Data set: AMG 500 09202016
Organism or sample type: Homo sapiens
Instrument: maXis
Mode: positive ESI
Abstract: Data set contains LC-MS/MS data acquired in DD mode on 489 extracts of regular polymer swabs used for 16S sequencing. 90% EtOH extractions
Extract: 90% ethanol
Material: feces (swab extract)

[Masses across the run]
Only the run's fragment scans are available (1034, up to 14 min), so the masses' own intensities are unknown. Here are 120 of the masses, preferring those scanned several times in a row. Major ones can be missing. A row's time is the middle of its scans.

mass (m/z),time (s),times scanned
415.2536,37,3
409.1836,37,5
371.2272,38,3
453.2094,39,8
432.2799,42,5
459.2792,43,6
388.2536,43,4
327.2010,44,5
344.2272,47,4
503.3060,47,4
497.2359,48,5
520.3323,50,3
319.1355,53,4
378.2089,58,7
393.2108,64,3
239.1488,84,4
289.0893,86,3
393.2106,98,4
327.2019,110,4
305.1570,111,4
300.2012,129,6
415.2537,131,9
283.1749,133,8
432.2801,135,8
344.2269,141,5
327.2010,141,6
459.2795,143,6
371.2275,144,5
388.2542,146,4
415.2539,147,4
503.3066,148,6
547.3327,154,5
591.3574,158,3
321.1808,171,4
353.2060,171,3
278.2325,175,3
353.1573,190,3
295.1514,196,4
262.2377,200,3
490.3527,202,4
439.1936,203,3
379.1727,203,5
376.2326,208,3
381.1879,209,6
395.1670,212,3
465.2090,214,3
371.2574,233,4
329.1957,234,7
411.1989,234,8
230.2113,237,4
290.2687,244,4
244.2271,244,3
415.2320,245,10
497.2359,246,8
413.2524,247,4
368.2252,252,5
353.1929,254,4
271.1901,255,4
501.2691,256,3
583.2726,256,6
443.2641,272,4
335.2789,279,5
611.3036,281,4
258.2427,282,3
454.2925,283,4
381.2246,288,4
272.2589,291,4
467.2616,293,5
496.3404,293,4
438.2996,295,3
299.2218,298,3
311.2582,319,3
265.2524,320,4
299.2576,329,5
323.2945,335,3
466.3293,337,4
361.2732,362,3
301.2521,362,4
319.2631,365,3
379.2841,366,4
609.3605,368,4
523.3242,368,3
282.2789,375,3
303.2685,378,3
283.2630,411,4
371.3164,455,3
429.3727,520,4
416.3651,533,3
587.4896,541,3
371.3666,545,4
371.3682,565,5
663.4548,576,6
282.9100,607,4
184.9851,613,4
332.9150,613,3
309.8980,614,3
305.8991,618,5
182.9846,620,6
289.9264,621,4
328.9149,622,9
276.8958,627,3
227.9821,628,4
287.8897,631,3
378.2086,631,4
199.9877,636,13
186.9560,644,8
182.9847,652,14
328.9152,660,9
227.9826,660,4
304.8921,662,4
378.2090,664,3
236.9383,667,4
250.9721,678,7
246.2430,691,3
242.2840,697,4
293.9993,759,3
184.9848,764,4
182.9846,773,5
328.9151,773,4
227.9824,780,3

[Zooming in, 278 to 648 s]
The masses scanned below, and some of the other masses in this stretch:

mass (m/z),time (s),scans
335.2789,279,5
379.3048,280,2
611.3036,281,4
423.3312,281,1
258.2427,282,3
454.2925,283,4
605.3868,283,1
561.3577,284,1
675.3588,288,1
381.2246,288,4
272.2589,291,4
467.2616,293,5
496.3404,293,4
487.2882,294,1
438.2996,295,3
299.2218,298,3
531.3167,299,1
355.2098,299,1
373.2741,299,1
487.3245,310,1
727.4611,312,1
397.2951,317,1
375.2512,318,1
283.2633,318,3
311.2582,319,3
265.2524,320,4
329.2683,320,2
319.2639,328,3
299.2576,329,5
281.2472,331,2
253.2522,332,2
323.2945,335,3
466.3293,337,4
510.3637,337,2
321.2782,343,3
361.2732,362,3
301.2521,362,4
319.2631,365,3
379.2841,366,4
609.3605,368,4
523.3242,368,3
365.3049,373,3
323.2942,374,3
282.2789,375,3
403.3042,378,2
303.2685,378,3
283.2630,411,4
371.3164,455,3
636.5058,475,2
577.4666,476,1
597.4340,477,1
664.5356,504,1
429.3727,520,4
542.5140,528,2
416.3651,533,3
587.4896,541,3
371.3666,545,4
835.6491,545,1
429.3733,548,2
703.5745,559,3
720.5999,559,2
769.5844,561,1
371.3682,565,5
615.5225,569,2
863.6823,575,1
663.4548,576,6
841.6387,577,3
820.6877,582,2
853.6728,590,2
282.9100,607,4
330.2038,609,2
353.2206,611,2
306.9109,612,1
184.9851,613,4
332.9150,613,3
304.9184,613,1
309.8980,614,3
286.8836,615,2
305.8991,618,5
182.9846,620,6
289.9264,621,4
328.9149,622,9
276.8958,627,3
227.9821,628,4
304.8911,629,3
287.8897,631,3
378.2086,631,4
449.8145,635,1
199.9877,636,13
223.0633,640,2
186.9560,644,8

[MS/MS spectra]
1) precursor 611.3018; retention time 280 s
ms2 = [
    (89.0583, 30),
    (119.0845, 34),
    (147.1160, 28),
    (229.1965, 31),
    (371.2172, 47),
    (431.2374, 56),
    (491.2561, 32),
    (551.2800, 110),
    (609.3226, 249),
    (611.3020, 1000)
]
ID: Tentative composition C29H48NaO12+. This scan alone may not settle the call. (p = 0.70).
Peaks: m/z 89.0583 C4H9O2+ | m/z 119.0845 C9H11+ | m/z 147.1160 C11H15+ | m/z 371.2172 C21H32NaO4+ | m/z 431.2374 C23H36NaO6+ | m/z 551.2800 C27H44NaO10+ | m/z 611.3020 C29H48NaO12+ (precursor)

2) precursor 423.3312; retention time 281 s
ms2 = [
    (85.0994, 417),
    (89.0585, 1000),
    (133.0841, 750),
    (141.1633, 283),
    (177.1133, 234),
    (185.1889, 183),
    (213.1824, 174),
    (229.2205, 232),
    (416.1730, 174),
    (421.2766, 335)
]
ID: Ion C22H47O7+, likely [M+H]+ of C22H46O7; structure open. Some main peaks are unassigned, so the spectrum may be mixed.

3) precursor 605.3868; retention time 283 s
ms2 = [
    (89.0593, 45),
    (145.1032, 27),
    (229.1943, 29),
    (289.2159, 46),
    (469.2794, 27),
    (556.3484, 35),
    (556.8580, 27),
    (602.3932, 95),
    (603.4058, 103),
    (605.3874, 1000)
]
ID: Fragments with one fitting formula: 89.0593 C4H9O2+. Formula: undetermined. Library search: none.

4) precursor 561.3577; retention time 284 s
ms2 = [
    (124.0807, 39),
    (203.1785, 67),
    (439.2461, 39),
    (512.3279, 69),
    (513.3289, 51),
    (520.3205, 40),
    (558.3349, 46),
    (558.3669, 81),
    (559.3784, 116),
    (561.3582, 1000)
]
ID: Formula: undetermined. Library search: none.

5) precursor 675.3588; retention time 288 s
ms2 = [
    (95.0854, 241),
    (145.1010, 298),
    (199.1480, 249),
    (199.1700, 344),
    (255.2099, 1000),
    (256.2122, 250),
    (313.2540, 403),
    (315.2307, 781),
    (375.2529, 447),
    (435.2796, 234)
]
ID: Fragments with one fitting formula: 145.1010 C11H13+, 95.0854 C7H11+. Formula: undetermined. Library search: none.

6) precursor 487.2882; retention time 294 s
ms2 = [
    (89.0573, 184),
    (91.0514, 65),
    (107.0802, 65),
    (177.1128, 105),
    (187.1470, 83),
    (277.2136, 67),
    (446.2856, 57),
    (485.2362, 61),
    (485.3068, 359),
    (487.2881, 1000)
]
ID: Fragments with one fitting formula: 107.0802 C3H11N2O2+. Formula: undetermined. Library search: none.

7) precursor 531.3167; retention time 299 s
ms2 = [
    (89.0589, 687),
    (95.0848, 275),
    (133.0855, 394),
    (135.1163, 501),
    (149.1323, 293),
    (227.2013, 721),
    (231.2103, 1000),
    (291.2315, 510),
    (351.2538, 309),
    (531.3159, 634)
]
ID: Ion C27H47O10+, likely [M+H]+ of C27H46O10; structure open. This scan alone may not settle the call. (p = 0.76).
Peaks: m/z 89.0589 C4H9O2+ | m/z 95.0848 C7H11+ | m/z 133.0855 C6H13O3+ | m/z 135.1163 C10H15+ | m/z 149.1323 C11H17+ | m/z 231.2103 C17H27+ | m/z 531.3159 C27H47O10+ (precursor)

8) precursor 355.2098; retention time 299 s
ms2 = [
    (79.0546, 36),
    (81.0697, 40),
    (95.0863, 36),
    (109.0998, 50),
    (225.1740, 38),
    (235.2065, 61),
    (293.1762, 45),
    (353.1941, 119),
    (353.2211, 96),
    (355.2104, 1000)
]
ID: Fragments with one fitting formula: 81.0697 C6H9+. Formula: undetermined. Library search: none.

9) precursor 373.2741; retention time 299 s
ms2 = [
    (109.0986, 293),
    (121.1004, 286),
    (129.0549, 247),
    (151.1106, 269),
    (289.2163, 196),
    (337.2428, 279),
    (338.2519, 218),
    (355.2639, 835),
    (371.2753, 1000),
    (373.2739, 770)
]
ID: Fragments with one fitting formula: 121.1004 C9H13+. Formula: undetermined. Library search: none.

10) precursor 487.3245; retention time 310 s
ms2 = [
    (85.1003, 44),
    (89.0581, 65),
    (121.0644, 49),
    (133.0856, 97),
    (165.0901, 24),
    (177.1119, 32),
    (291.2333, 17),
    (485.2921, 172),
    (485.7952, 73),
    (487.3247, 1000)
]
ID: Fragments with one fitting formula: 133.0856 C6H13O3+, 121.0644 C8H9O+, 85.1003 C6H13+. Formula: undetermined. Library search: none.

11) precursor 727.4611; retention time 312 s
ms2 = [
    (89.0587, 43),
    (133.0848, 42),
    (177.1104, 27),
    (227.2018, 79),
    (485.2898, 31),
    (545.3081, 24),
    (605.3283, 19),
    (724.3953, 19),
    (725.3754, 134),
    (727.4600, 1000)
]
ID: Tentative composition C37H68NaO12+.

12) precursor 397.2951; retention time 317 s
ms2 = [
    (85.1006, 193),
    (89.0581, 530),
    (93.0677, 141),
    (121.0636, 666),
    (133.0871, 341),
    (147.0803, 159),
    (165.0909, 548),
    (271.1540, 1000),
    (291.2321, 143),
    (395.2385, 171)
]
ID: Tentative composition C23H41O5+. This scan alone may not settle the call.

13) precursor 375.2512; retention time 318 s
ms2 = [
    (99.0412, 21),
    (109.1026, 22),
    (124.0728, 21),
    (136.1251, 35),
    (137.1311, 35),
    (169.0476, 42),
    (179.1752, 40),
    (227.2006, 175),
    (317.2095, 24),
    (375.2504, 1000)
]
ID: Tentative composition C23H35O4+. This scan alone may not settle the call.

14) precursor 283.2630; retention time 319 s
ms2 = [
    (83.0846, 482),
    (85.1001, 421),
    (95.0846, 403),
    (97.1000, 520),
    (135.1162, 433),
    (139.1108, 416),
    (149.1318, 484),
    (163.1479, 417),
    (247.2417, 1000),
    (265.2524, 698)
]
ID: Ion formula C18H35O2+; adduct and structure open. (p = 1.00).
Peaks: m/z 83.0846 C6H11+ | m/z 85.1001 C6H13+ | m/z 95.0846 C7H11+ | m/z 97.1000 C7H13+ | m/z 135.1162 C10H15+ | m/z 139.1108 C9H15O+ | m/z 149.1318 C11H17+

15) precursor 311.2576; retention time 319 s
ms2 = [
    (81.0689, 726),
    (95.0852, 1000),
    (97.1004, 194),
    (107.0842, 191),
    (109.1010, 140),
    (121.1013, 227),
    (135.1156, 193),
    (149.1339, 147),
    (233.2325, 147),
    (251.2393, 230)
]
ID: Ion formula C19H35O3+; adduct and structure open. (p = 0.98). Class: Fatty Acyls. This scan alone may not settle the call.
Peaks: m/z 81.0689 C6H9+ | m/z 95.0852 C7H11+ | m/z 97.1004 C7H13+ | m/z 107.0842 C8H11+ | m/z 109.1010 C8H13+ | m/z 121.1013 C9H13+ | m/z 135.1156 C10H15+

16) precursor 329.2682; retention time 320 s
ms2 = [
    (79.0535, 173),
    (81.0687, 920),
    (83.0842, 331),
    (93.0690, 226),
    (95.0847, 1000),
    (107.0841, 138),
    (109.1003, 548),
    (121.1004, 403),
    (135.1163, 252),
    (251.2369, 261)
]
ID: Tentatively Avocadene 1-acetate, C=CCCCCCCCCCCCC(O)CC(O)COC(C)=O or a related isomer (C19H36O4, [M+H]+). (p = 0.66). Class: Fatty Acyls.
Peaks: m/z 79.0535 C6H7+ | m/z 81.0687 C6H9+ | m/z 83.0842 C6H11+ | m/z 93.0690 C7H9+ | m/z 95.0847 C7H11+ | m/z 107.0841 C8H11+ | m/z 109.1003 C8H13+ | m/z 121.1004 C9H13+ | m/z 135.1163 C10H15+

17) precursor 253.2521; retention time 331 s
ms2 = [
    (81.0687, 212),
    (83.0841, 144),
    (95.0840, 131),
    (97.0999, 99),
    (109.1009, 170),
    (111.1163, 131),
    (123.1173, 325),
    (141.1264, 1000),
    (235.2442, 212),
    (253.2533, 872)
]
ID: Fragments with one fitting formula: 141.1264 C9H17O+, 111.1163 C8H15+, 109.1009 C8H13+, 81.0687 C6H9+. Formula: undetermined. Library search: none.

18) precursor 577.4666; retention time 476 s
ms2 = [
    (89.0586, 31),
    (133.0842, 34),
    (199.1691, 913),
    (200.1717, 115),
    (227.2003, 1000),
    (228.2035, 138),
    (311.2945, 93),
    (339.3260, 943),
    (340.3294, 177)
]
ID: Ion C32H65O8+, likely [M+H]+ of C32H64O8; structure open. (p = 0.76).
Peaks: m/z 199.1691 C12H23O2+ | m/z 227.2003 C14H27O2+

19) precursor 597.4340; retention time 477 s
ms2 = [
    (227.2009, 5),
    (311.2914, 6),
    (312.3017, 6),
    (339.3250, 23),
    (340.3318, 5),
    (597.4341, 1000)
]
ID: Ranked ion formulas (unconfirmed): C34H61O8+, score 0.25. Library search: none.

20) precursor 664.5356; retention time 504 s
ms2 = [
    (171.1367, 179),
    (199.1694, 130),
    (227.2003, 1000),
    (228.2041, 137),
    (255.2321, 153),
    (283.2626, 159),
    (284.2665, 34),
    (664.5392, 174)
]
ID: Ion formula C36H74NO9+; adduct and structure open. This scan alone may not settle the call.

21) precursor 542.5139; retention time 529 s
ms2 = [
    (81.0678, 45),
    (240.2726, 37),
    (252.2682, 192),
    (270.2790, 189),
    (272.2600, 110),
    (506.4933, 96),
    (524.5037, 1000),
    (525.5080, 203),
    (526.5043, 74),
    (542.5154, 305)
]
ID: Tentative composition C33H68NO4+. This ion alone may not settle the call.

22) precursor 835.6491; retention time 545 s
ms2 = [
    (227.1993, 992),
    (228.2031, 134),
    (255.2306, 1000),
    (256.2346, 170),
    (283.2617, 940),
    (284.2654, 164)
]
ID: Tentative composition C46H91O12+. This ion alone may not settle the call. (p = 0.73).
Peaks: m/z 227.1993 C14H27O2+ | m/z 255.2306 C16H31O2+ | m/z 283.2617 C18H35O2+

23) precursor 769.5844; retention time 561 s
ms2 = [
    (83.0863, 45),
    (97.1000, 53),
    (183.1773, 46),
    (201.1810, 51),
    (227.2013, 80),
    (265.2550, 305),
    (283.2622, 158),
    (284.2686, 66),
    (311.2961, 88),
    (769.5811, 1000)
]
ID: Fragments with one fitting formula: 97.1000 C7H13+. Formula: undetermined. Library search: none.

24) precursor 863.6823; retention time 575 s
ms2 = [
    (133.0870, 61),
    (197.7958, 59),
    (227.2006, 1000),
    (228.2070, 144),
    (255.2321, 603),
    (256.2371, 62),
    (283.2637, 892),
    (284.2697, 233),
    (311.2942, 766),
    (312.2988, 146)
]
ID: Tentative composition C48H95O12+. This ion alone may not settle the call.

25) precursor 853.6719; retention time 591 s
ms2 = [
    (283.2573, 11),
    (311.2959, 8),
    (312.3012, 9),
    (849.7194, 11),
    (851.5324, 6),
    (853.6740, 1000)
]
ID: Tentative composition C48H94NaO10+. This ion alone may not settle the call.

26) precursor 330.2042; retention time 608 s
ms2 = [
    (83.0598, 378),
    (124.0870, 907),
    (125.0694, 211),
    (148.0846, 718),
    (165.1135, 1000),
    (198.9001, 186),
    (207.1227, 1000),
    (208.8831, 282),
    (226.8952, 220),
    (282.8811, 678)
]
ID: Fragments with one fitting formula: 83.0598 C4H7N2+. Formula: undetermined. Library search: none.

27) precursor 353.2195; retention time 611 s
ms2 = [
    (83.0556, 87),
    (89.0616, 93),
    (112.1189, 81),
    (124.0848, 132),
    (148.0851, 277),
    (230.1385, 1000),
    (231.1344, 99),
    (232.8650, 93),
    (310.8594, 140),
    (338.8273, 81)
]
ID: Formula: undetermined. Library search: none.

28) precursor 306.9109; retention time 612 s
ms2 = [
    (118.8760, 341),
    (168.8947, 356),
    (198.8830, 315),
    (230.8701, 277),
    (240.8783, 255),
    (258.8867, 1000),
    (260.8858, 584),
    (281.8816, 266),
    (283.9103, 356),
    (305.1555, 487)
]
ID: Likely inorganic or metal-containing ion. (p = 0.65)

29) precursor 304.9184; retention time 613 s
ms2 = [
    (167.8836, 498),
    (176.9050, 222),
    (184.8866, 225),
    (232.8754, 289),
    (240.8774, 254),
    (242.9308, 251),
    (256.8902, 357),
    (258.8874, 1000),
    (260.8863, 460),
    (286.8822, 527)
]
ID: Likely inorganic or metal-containing ion. (p = 0.65)

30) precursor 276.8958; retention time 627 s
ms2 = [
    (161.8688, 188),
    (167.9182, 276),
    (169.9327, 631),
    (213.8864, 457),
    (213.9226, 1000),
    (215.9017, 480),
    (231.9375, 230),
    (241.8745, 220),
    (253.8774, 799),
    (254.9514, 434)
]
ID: Likely inorganic or metal-containing ion. (p = 0.65)

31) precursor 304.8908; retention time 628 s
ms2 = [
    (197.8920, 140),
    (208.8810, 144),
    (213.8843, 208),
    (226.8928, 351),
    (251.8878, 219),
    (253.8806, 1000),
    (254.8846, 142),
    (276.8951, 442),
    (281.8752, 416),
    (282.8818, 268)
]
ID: Likely inorganic or metal-containing ion. (p = 0.80)

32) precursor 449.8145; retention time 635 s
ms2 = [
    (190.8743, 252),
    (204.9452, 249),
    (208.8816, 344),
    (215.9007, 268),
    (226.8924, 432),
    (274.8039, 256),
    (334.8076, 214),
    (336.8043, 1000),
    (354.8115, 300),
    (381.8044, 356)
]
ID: Likely inorganic or metal-containing ion. (p = 0.65)

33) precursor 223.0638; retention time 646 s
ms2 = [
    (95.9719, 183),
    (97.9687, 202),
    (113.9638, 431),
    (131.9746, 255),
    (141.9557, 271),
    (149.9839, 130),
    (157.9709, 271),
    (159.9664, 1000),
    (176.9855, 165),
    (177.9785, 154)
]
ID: Likely inorganic or metal-containing ion. (p = 0.80)

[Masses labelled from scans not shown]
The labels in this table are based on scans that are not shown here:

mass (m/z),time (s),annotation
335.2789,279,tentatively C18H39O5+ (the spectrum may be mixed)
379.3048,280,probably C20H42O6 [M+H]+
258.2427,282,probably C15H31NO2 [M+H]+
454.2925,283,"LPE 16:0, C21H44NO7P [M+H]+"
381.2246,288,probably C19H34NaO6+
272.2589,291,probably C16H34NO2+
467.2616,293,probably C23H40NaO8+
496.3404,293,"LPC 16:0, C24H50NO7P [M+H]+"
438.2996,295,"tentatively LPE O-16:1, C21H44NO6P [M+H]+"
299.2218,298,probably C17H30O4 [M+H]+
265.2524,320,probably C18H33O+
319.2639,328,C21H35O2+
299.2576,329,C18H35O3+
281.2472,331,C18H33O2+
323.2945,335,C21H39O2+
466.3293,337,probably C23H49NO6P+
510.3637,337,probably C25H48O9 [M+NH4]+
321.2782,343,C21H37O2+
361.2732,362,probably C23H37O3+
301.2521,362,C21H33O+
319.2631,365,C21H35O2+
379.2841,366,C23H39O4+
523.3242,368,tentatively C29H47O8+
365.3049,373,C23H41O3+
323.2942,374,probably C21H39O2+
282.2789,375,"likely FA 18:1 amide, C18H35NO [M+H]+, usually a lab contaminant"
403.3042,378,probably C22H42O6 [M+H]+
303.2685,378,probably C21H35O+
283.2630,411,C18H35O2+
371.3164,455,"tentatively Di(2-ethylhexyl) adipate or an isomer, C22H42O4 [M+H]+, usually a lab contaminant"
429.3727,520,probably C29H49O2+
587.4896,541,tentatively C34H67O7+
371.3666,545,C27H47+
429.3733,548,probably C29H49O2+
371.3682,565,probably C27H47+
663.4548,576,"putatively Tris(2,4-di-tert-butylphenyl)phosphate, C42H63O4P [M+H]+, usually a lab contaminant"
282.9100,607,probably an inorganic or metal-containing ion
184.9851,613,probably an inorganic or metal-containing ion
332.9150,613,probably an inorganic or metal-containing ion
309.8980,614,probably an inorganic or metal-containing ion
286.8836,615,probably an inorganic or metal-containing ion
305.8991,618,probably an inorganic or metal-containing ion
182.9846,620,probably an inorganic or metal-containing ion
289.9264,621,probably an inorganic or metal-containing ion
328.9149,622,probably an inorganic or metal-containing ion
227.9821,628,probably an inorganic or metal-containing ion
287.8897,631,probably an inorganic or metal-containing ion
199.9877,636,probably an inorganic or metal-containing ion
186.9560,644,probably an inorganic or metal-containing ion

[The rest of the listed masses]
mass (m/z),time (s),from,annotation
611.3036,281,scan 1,tentatively C29H48NaO12+
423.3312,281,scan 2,probably C22H46O7 [M+H]+ (the spectrum may be mixed)
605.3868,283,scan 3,unknown
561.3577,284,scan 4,unknown
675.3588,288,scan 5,unknown
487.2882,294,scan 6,unknown
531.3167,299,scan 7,probably C27H46O10 [M+H]+
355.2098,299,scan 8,unknown
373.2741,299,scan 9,unknown
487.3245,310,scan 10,unknown
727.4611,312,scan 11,tentatively C37H68NaO12+
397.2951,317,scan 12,tentatively C23H41O5+
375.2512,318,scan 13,tentatively C23H35O4+
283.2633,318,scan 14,C18H35O2+
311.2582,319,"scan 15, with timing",probably [M+H-H2O]+ of the molecule that gives 329.2683 (tentatively Avocadene 1-acetate or an isomer)
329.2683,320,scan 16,"tentatively Avocadene 1-acetate or an isomer, C19H36O4 [M+H]+"
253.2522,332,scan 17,unknown
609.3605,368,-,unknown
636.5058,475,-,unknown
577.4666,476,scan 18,probably C32H64O8 [M+H]+
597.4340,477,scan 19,unknown
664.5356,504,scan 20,probably C36H74NO9+
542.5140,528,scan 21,tentatively C33H68NO4+
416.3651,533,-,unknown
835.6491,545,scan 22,tentatively C46H91O12+
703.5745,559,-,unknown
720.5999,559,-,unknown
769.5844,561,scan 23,unknown
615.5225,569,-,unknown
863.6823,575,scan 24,tentatively C48H95O12+
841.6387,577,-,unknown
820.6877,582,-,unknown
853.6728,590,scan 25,tentatively C48H94NaO10+
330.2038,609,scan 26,unknown
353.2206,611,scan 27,unknown
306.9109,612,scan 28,probably an inorganic or metal-containing ion
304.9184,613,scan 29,probably an inorganic or metal-containing ion
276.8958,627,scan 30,probably an inorganic or metal-containing ion
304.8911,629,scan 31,probably an inorganic or metal-containing ion
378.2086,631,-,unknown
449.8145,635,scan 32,probably an inorganic or metal-containing ion
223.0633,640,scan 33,probably an inorganic or metal-containing ion

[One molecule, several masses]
- At 320 s, 2 masses probably come from one molecule, tentatively Avocadene 1-acetate or an isomer (C19H36O4): 329.2683 [M+H]+ and 311.2582 [M+H-H2O]+.